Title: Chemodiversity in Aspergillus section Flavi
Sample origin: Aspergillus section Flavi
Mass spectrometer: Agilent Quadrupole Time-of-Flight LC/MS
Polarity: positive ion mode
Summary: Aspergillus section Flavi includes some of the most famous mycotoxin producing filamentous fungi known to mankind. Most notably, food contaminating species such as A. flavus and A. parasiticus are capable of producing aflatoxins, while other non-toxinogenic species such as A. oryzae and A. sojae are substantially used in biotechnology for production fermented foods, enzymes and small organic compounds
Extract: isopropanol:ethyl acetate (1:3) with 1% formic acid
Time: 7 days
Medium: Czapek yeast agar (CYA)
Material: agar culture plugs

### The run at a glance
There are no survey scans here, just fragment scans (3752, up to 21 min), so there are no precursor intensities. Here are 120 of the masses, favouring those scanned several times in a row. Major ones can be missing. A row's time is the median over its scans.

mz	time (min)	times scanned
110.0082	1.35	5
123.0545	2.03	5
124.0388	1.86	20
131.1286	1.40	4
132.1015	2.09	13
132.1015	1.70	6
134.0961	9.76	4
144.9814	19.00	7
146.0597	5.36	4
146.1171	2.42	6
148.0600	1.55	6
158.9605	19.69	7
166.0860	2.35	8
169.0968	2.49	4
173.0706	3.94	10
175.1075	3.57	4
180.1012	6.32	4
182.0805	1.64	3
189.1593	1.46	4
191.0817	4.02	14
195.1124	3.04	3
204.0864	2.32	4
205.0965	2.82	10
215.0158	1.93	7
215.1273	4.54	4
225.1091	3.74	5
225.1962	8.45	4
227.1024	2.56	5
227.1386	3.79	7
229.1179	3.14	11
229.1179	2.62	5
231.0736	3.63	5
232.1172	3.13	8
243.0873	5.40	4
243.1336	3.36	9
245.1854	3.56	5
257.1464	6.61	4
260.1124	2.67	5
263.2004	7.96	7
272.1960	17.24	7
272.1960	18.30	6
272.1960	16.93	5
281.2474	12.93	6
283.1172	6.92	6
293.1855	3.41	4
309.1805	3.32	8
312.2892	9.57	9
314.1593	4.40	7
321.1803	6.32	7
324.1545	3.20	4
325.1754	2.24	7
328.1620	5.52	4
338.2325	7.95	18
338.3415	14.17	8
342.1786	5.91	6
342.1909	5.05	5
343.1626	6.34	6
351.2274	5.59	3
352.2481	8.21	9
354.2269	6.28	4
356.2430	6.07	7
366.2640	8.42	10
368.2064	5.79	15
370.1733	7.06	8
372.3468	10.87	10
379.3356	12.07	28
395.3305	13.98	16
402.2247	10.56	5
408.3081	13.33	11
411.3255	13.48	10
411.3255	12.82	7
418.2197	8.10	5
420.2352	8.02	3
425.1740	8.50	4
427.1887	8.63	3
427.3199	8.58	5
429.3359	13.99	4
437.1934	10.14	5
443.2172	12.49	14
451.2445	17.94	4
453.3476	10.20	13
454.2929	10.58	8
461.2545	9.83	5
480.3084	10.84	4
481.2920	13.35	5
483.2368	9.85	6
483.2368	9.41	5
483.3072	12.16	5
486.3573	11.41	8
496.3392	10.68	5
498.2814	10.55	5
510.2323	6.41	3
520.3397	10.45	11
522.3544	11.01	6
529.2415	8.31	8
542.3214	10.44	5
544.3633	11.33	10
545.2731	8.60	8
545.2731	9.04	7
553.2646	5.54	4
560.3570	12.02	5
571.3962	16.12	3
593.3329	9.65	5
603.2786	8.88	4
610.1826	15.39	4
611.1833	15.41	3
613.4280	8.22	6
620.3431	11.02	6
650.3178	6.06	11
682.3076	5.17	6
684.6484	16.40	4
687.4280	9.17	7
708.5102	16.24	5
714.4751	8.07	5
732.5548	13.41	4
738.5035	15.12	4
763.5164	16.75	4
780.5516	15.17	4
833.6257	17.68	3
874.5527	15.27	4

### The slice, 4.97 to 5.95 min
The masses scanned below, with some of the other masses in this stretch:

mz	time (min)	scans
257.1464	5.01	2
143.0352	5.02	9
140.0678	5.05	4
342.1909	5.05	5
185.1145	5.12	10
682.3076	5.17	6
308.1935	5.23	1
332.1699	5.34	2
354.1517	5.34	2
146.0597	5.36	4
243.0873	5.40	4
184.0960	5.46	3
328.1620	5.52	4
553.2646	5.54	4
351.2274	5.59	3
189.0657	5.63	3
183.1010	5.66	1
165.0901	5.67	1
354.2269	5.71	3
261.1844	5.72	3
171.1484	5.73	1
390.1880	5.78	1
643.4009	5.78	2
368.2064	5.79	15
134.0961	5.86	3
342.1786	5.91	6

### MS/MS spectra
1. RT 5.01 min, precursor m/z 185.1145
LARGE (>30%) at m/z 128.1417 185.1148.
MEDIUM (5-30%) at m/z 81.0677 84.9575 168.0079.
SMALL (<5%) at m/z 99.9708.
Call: Reads as inorganic or metal-containing ion. This scan alone may not settle the call. Confidence 0.78.

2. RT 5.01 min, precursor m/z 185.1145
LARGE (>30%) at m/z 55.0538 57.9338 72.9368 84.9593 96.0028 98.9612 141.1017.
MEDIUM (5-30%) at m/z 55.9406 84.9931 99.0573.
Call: Reads as inorganic or metal-containing ion. This scan alone may not settle the call. Confidence 0.78.

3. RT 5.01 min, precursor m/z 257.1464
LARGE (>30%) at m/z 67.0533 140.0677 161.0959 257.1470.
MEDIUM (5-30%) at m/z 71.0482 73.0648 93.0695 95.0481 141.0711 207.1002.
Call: Composition C10H22N2NaO4+; not identified further. This scan alone may not settle the call. Confidence 0.96.
Peak assignments:
m/z 67.0533 C5H7+
m/z 71.0482 C4H7O+
m/z 73.0648 C4H9O+
m/z 93.0695 C7H9+
m/z 95.0481 C6H7O+
m/z 140.0677 C5H11NNaO2+
m/z 257.1470 C10H22N2NaO4+ precursor

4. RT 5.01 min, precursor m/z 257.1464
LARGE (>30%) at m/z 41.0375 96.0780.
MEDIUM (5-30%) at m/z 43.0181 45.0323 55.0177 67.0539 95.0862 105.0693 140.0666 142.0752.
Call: Composition C10H22N2NaO4+; not identified further. This scan alone may not settle the call. Confidence 0.91.
Peak assignments:
m/z 41.0375 C3H5+
m/z 43.0181 C2H3O+
m/z 55.0177 C3H3O+
m/z 67.0539 C5H7+
m/z 95.0862 C7H11+
m/z 96.0780 C4H11NNa+
m/z 105.0693 C8H9+

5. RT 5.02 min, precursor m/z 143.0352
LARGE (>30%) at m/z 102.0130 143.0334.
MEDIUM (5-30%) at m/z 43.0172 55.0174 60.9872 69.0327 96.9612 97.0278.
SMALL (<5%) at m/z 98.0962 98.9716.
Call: Low-mass fragments fit 55.0174 C3H3O+, 43.0172 C2H3O+.

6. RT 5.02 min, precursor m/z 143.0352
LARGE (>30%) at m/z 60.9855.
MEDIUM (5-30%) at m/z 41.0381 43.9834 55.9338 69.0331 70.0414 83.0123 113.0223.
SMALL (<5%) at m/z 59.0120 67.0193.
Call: Low-mass fragments fit 83.0123 C4H3O2+, 41.0381 C3H5+.

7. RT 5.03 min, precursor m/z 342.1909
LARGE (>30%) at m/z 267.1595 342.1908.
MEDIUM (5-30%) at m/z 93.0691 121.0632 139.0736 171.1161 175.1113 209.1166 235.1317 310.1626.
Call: Neutral losses: C2H5NO2 to 267.1595. Low-mass fragments fit 93.0691 C7H9+.

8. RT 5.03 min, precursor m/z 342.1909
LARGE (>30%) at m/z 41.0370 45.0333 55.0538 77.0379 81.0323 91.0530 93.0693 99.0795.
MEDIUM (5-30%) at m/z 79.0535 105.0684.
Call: Ion formula probably C17H28NO6+. Confidence 0.55.
Peak assignments:
m/z 45.0333 C2H5O+
m/z 55.0538 C4H7+
m/z 77.0379 C6H5+
m/z 79.0535 C6H7+
m/z 81.0323 C5H5O+
m/z 91.0530 C7H7+
m/z 93.0693 C7H9+
m/z 99.0795 C6H11O+

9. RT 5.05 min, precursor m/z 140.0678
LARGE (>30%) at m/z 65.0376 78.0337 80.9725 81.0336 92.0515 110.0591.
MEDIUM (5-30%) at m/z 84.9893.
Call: Ion formula probably C5H11NNaO2+. This scan alone may not settle the call.

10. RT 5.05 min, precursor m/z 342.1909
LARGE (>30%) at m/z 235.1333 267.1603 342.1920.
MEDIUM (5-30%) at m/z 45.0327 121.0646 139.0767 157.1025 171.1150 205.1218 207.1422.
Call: Neutral losses: C2H5NO2 to 267.1603. Low-mass fragments fit 121.0646 C8H9O+, 45.0327 C2H5O+.

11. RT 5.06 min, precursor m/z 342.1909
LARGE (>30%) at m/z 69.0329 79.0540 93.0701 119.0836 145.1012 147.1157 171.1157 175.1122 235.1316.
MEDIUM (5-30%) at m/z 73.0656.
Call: Low-mass fragments fit 171.1157 C13H15+, 147.1157 C11H15+, 145.1012 C11H13+, 93.0701 C7H9+, 79.0540 C6H7+.

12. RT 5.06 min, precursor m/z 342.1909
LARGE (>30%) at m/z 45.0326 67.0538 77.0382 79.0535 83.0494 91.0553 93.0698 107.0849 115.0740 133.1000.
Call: Ion formula probably C17H28NO6+. Confidence 0.57.
Peak assignments:
m/z 45.0326 C2H5O+
m/z 67.0538 C5H7+
m/z 77.0382 C6H5+
m/z 79.0535 C6H7+
m/z 83.0494 C5H7O+
m/z 93.0698 C7H9+
m/z 107.0849 C8H11+
m/z 133.1000 C10H13+

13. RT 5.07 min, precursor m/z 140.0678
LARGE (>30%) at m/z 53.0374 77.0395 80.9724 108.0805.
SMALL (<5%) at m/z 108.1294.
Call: Ion formula probably C5H11NNaO2+. This scan alone may not settle the call. Much of the strong signal is not assigned to this ion.

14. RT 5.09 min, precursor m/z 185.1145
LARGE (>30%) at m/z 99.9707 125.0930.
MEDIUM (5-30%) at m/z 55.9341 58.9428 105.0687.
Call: Ion formula probably C8H18NaO3+. Much of the strong signal is not assigned to this ion.

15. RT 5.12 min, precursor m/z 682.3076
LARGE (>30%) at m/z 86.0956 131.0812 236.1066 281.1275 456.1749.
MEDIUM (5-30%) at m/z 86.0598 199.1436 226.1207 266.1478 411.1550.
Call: Low-mass fragments fit 131.0812 C5H11N2O2+, 86.0956 C5H12N+, 86.0598 C4H8NO+. Possible markers: 86.0956 (leucine or isoleucine immonium).

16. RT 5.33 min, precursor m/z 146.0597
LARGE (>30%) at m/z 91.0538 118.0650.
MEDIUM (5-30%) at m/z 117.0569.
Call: Composition C9H8NO+; not identified further. Confidence 1.00.
Peak assignments:
m/z 91.0538 C7H7+
m/z 117.0569 C8H7N+•
m/z 118.0650 C8H8N+

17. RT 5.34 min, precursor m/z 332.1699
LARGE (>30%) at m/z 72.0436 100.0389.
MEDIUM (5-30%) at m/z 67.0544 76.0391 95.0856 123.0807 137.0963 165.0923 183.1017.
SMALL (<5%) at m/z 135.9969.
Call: Formula candidates: C15H26NO7+, score 0.78. Assuming C15H26NO7+: peaks explained: 183.1017 C10H15O3+, 137.0963 C9H13O+, 123.0807 C8H11O+, 95.0856 C7H11+, 67.0544 C5H7+.

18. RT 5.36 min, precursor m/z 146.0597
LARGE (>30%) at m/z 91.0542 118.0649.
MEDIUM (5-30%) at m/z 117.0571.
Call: Composition C9H8NO+; not identified further. Confidence 1.00.
Peak assignments:
m/z 91.0542 C7H7+
m/z 117.0571 C8H7N+•
m/z 118.0649 C8H8N+

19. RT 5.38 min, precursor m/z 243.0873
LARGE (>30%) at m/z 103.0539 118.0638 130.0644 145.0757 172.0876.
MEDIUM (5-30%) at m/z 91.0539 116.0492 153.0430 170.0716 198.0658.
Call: [M+H]+ of lumichrome (C12H10N4O2); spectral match. Cc1cc2nc3[nH]c(=O)[nH]c(=O)c3nc2cc1C. Class: Organoheterocyclic compounds > Pteridines and derivatives.
Peak assignments:
m/z 91.0539 C7H7+
m/z 103.0539 C8H7+
m/z 116.0492 C8H6N+
m/z 130.0644 C9H8N+
m/z 145.0757 C9H9N2+
m/z 170.0716 C10H8N3+
m/z 198.0658 C11H8N3O+

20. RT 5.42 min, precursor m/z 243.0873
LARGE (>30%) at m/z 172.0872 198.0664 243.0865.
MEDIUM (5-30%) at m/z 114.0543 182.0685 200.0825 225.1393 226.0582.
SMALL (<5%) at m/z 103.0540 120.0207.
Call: [M+H]+ of C12H10N4O2: lumichrome, Cc1cc2nc3[nH]c(=O)[nH]c(=O)c3nc2cc1C. Confidence 0.91. Likely class: Pteridines and derivatives.
Structure candidates for C12H10N4O2 [M+H]+, most likely first:
lumichrome, Cc1cc2nc3[nH]c(=O)[nH]c(=O)c3nc2cc1C (0.91)
not listed (0.09)
Peak assignments:
m/z 103.0540 C8H7+
m/z 172.0872 C10H10N3+
m/z 198.0664 C11H8N3O+
m/z 243.0865 C12H11N4O2+ precursor

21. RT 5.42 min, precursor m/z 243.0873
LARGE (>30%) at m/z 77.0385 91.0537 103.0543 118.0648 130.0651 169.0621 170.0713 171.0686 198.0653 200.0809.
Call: Formula C12H10N4O2, ion [M+H]+. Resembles lumichrome (Cc1cc2nc3[nH]c(=O)[nH]c(=O)c3nc2cc1C) but not peak for peak; possibly an isomer. Belongs to Pteridines and derivatives.
Peak assignments:
m/z 77.0385 C6H5+
m/z 91.0537 C7H7+
m/z 103.0543 C8H7+
m/z 118.0648 C8H8N+
m/z 130.0651 C9H8N+
m/z 170.0713 C10H8N3+
m/z 198.0653 C11H8N3O+
m/z 200.0809 C11H10N3O+

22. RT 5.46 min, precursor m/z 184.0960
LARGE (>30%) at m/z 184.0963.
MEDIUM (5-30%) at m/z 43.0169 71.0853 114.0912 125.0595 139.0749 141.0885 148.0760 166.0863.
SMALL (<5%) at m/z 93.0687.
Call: Ion formula probably C9H14NO3+. Confidence 0.89.
Peak assignments:
m/z 43.0169 C2H3O+
m/z 71.0853 C5H11+
m/z 93.0687 C7H9+
m/z 114.0912 C6H12NO+
m/z 125.0595 C7H9O2+
m/z 139.0749 C8H11O2+
m/z 148.0760 C9H10NO+
m/z 166.0863 C9H12NO2+
m/z 184.0963 C9H14NO3+ precursor

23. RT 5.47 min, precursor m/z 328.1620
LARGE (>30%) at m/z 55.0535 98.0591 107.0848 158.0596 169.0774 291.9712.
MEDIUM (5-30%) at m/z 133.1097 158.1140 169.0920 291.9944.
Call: Level 4: C16H20F3N3O | [M+H]+.
Peak assignments:
m/z 55.0535 C4H7+
m/z 98.0591 C5H8NO+
m/z 107.0848 C8H11+
m/z 158.0596 C10H8NO+
m/z 169.0774 C8H10FN2O+

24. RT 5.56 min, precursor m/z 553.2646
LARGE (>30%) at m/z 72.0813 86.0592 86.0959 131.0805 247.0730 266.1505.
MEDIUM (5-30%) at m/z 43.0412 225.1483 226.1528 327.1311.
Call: Ion formula probably C29H37N4O7+. This scan alone may not settle the call. Confidence 0.86.
Peak assignments:
m/z 72.0813 C4H10N+
m/z 86.0592 C4H8NO+
m/z 86.0959 C5H12N+
m/z 131.0805 C5H11N2O2+
m/z 225.1483 C13H21O3+
m/z 247.0730 C15H9N3O+•

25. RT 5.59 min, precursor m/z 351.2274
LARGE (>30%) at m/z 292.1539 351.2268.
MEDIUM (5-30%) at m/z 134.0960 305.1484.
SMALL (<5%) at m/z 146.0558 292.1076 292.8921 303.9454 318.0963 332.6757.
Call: Ion formula probably C19H31N2O4+. This scan alone may not settle the call. Confidence 0.79.
Peak assignments:
m/z 134.0960 C9H12N+
m/z 292.1539 C16H22NO4+
m/z 351.2268 C19H31N2O4+ precursor

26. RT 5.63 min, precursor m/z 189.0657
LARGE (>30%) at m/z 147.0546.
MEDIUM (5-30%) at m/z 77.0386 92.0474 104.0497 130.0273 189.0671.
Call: Likely formula C10H8N2O2 ([M+H]+, ion C10H9N2O2+). Confidence 0.96.
Structure candidates for C10H8N2O2 [M+H]+, most likely first:
2-(4-oxoquinazolin-3-yl)acetaldehyde, O=CCn1cnc2ccccc2c1=O (0.07)
3-acetylquinazolin-4-one, CC(=O)n1cnc2ccccc2c1=O (0.05)
not listed (0.88)
Peak assignments:
m/z 77.0386 C6H5+
m/z 104.0497 C7H6N+
m/z 147.0546 C8H7N2O+
m/z 189.0671 C10H9N2O2+ precursor

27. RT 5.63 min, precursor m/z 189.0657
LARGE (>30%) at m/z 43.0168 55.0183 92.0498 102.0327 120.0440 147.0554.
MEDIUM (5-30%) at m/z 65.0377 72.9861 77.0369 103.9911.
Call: Likely formula C10H8N2O2 ([M+H]+, ion C10H9N2O2+). Confidence 0.75.
Structure candidates for C10H8N2O2 [M+H]+, most likely first:
(3-methylquinoxalin-2-yl) formate, Cc1nc2ccccc2nc1OC=O (0.12)
2-Acetyl-4(3H)-quinazolinone, CC(=O)c1nc2ccccc2c(=O)[nH]1 (0.12)
N-(3-oxoisoindol-4-yl)acetamide, CC(=O)Nc1cccc2c1C(=O)N=C2 (0.04)
CC(=O)Nc1ccccc1C(=O)C#N (in silico) (0.03)
not listed (0.69)
Peak assignments:
m/z 43.0168 C2H3O+
m/z 55.0183 C3H3O+
m/z 65.0377 C5H5+
m/z 92.0498 C6H6N+
m/z 102.0327 C7H4N+
m/z 120.0440 C7H6NO+
m/z 147.0554 C8H7N2O+

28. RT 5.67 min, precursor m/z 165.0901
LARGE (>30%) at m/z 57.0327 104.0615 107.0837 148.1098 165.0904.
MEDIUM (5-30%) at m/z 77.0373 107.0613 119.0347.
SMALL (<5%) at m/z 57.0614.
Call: Ion formula probably C10H13O2+.

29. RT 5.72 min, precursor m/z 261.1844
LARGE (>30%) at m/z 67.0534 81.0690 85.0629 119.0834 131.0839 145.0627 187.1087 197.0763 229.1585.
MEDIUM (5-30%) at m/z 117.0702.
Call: Ion formula probably C17H25O2+. Confidence 0.83.
Peak assignments:
m/z 67.0534 C5H7+
m/z 81.0690 C6H9+
m/z 117.0702 C9H9+
m/z 229.1585 C16H21O+

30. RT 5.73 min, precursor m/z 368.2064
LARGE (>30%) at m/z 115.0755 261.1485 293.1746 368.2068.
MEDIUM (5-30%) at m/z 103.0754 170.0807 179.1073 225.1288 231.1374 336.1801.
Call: Likely formula C19H29NO6 ([M+H]+, ion C19H30NO6+). Confidence 0.94. Likely class: Carboxylic acids and derivatives.
Structure candidates for C19H29NO6 [M+H]+, most likely first:
COC1C(C)COC(C(C)=CC=CC=CCCC(=O)O)C1OC(=O)CN (in silico) (0.22)
not listed (0.78)
Peak assignments:
m/z 103.0754 C5H11O2+
m/z 115.0755 C6H11O2+
m/z 170.0807 C8H12NO3+
m/z 231.1374 C15H19O2+
m/z 261.1485 C16H21O3+
m/z 293.1746 C17H25O4+
m/z 336.1801 C18H26NO5+
m/z 368.2068 C19H30NO6+ precursor

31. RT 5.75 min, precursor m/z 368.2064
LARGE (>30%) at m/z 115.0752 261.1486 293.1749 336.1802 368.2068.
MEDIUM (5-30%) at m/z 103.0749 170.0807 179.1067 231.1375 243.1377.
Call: Likely formula C19H29NO6 ([M+H]+, ion C19H30NO6+). Confidence 0.94. Likely class: Carboxylic acids and derivatives.
Structure candidates for C19H29NO6 [M+H]+, most likely first:
COC1C(C)COC(C(C)=CC=CC=CCCC(=O)O)C1OC(=O)CN (in silico) (0.22)
not listed (0.78)
Peak assignments:
m/z 103.0749 C5H11O2+
m/z 115.0752 C6H11O2+
m/z 170.0807 C8H12NO3+
m/z 179.1067 C11H15O2+
m/z 231.1375 C15H19O2+
m/z 243.1377 C16H19O2+
m/z 261.1486 C16H21O3+
m/z 293.1749 C17H25O4+
m/z 336.1802 C18H26NO5+
m/z 368.2068 C19H30NO6+ precursor

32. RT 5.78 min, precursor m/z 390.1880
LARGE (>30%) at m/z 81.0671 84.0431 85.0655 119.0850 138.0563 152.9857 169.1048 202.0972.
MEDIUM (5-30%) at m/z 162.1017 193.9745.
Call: Elutes with scan 30, and together they fit one molecule, C19H29NO6, as [M+H]+ there and [M+Na]+ here. That would make the ion C19H29NNaO6+.

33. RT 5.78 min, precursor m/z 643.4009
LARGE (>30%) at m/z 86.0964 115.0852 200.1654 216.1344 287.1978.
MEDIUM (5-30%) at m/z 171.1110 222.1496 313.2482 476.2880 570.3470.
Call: Low-mass fragments fit 86.0964 C5H12N+. Possible markers: 86.0964 (leucine or isoleucine immonium).

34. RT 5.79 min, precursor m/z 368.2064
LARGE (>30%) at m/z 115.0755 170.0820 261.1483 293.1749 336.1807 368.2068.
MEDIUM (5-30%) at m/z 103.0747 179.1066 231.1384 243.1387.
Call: Likely formula C19H29NO6 ([M+H]+, ion C19H30NO6+). Confidence 0.94. Likely class: Carboxylic acids and derivatives.
Structure candidates for C19H29NO6 [M+H]+, most likely first:
COC1C(C)COC(C(C)=CC=CC=CCCC(=O)O)C1OC(=O)CN (in silico) (0.22)
not listed (0.78)
Peak assignments:
m/z 103.0747 C5H11O2+
m/z 115.0755 C6H11O2+
m/z 179.1066 C11H15O2+
m/z 231.1384 C15H19O2+
m/z 243.1387 C16H19O2+
m/z 261.1483 C16H21O3+
m/z 293.1749 C17H25O4+
m/z 336.1807 C18H26NO5+
m/z 368.2068 C19H30NO6+ precursor

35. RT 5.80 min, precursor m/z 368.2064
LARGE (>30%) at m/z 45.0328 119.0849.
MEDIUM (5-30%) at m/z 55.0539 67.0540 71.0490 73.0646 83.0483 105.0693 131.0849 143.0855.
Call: Ion formula probably C19H30NO6+. Confidence 0.85.
Peak assignments:
m/z 45.0328 C2H5O+
m/z 55.0539 C4H7+
m/z 67.0540 C5H7+
m/z 71.0490 C4H7O+
m/z 73.0646 C4H9O+
m/z 83.0483 C5H7O+
m/z 105.0693 C8H9+
m/z 119.0849 C9H11+
m/z 131.0849 C10H11+
m/z 143.0855 C11H11+

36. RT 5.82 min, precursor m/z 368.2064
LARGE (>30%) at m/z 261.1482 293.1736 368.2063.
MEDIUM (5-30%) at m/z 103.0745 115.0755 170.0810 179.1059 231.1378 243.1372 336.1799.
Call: Likely formula C19H29NO6 ([M+H]+, ion C19H30NO6+). Confidence 0.93. Likely class: Carboxylic acids and derivatives.
Structure candidates for C19H29NO6 [M+H]+, most likely first:
COC1C(C)COC(C(C)=CC=CC=CCCC(=O)O)C1OC(=O)CN (in silico) (0.22)
not listed (0.78)
Peak assignments:
m/z 103.0745 C5H11O2+
m/z 115.0755 C6H11O2+
m/z 170.0810 C8H12NO3+
m/z 179.1059 C11H15O2+
m/z 231.1378 C15H19O2+
m/z 243.1372 C16H19O2+
m/z 261.1482 C16H21O3+
m/z 293.1736 C17H25O4+
m/z 336.1799 C18H26NO5+
m/z 368.2063 C19H30NO6+ precursor

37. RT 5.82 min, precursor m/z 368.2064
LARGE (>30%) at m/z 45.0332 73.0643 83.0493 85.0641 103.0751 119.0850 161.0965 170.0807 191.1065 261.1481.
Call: Likely formula C19H29NO6 ([M+H]+, ion C19H30NO6+). Confidence 0.85.
Structure candidates for C19H29NO6 [M+H]+, most likely first:
COC1C(C)COC(C(C)=CC=CC=CCCC(=O)O)C1OC(=O)CN (in silico) (0.20)
not listed (0.80)
Peak assignments:
m/z 45.0332 C2H5O+
m/z 73.0643 C4H9O+
m/z 83.0493 C5H7O+
m/z 85.0641 C5H9O+
m/z 103.0751 C5H11O2+
m/z 119.0850 C9H11+
m/z 161.0965 C11H13O+
m/z 170.0807 C8H12NO3+
m/z 191.1065 C12H15O2+
m/z 261.1481 C16H21O3+

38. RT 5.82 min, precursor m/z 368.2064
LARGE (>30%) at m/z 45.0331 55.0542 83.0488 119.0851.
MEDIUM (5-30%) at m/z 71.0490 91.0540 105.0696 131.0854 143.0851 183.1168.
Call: Ion formula probably C19H30NO6+. Confidence 0.85.
Peak assignments:
m/z 45.0331 C2H5O+
m/z 55.0542 C4H7+
m/z 71.0490 C4H7O+
m/z 83.0488 C5H7O+
m/z 91.0540 C7H7+
m/z 105.0696 C8H9+
m/z 119.0851 C9H11+
m/z 131.0854 C10H11+
m/z 143.0851 C11H11+
m/z 183.1168 C14H15+

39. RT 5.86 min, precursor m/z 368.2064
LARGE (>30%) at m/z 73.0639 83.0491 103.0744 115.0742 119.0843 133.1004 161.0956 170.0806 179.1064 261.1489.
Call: Likely formula C19H29NO6 ([M+H]+, ion C19H30NO6+). Confidence 0.83.
Structure candidates for C19H29NO6 [M+H]+, most likely first:
COC1C(C)COC(C(C)=CC=CC=CCCC(=O)O)C1OC(=O)CN (in silico) (0.20)
not listed (0.80)
Peak assignments:
m/z 73.0639 C4H9O+
m/z 83.0491 C5H7O+
m/z 103.0744 C5H11O2+
m/z 115.0742 C6H11O2+
m/z 119.0843 C9H11+
m/z 133.1004 C10H13+
m/z 161.0956 C11H13O+
m/z 170.0806 C8H12NO3+
m/z 179.1064 C11H15O2+
m/z 261.1489 C16H21O3+

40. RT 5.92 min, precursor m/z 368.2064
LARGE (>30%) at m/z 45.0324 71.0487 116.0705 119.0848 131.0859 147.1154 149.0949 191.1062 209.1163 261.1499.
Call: Ion formula probably C19H30NO6+. Confidence 0.55.
Peak assignments:
m/z 71.0487 C4H7O+
m/z 119.0848 C9H11+
m/z 131.0859 C10H11+
m/z 149.0949 C10H13O+
m/z 191.1062 C12H15O2+
m/z 209.1163 C12H17O3+

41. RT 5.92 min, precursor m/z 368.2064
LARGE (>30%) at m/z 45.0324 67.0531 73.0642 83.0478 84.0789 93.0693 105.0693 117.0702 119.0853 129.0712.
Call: Ion formula probably C19H30NO6+. Confidence 0.79.
Peak assignments:
m/z 45.0324 C2H5O+
m/z 67.0531 C5H7+
m/z 73.0642 C4H9O+
m/z 93.0693 C7H9+
m/z 105.0693 C8H9+
m/z 117.0702 C9H9+
m/z 119.0853 C9H11+

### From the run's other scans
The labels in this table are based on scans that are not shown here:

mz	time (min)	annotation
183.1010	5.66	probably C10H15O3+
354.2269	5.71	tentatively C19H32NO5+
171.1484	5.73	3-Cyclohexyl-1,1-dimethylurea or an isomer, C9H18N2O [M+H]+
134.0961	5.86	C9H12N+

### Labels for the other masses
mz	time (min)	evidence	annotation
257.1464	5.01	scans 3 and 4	probably C10H22N2NaO4+
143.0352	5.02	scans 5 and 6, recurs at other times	unknown (perhaps background, or a peak's tail)
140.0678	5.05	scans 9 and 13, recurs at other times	tentatively C5H11NNaO2+ (perhaps background, or a peak's tail)
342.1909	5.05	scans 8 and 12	tentatively C17H28NO6+
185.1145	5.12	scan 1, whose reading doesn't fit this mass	unknown
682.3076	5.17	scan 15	unknown
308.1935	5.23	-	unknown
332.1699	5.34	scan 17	unknown
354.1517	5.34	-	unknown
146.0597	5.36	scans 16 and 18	C9H8NO+
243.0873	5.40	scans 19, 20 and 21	putatively lumichrome, C12H10N4O2 [M+H]+
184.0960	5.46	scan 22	tentatively C9H14NO3+
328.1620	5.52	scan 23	probably C16H20F3N3O [M+H]+
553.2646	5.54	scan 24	tentatively C29H37N4O7+
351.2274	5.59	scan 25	tentatively C19H31N2O4+
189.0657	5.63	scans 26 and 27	probably C10H8N2O2 [M+H]+
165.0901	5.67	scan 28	tentatively C10H13O2+
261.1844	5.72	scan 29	tentatively C17H25O2+
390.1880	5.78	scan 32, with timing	probably [M+Na]+ of the molecule that gives 368.2064 (C19H29NO6)
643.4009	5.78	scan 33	unknown
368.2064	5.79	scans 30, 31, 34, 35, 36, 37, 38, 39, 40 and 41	probably C19H29NO6 [M+H]+
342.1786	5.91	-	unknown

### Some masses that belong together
- At 5.79 min, 2 masses probably come from one molecule, C19H29NO6: 368.2064 [M+H]+ and 390.1880 [M+Na]+.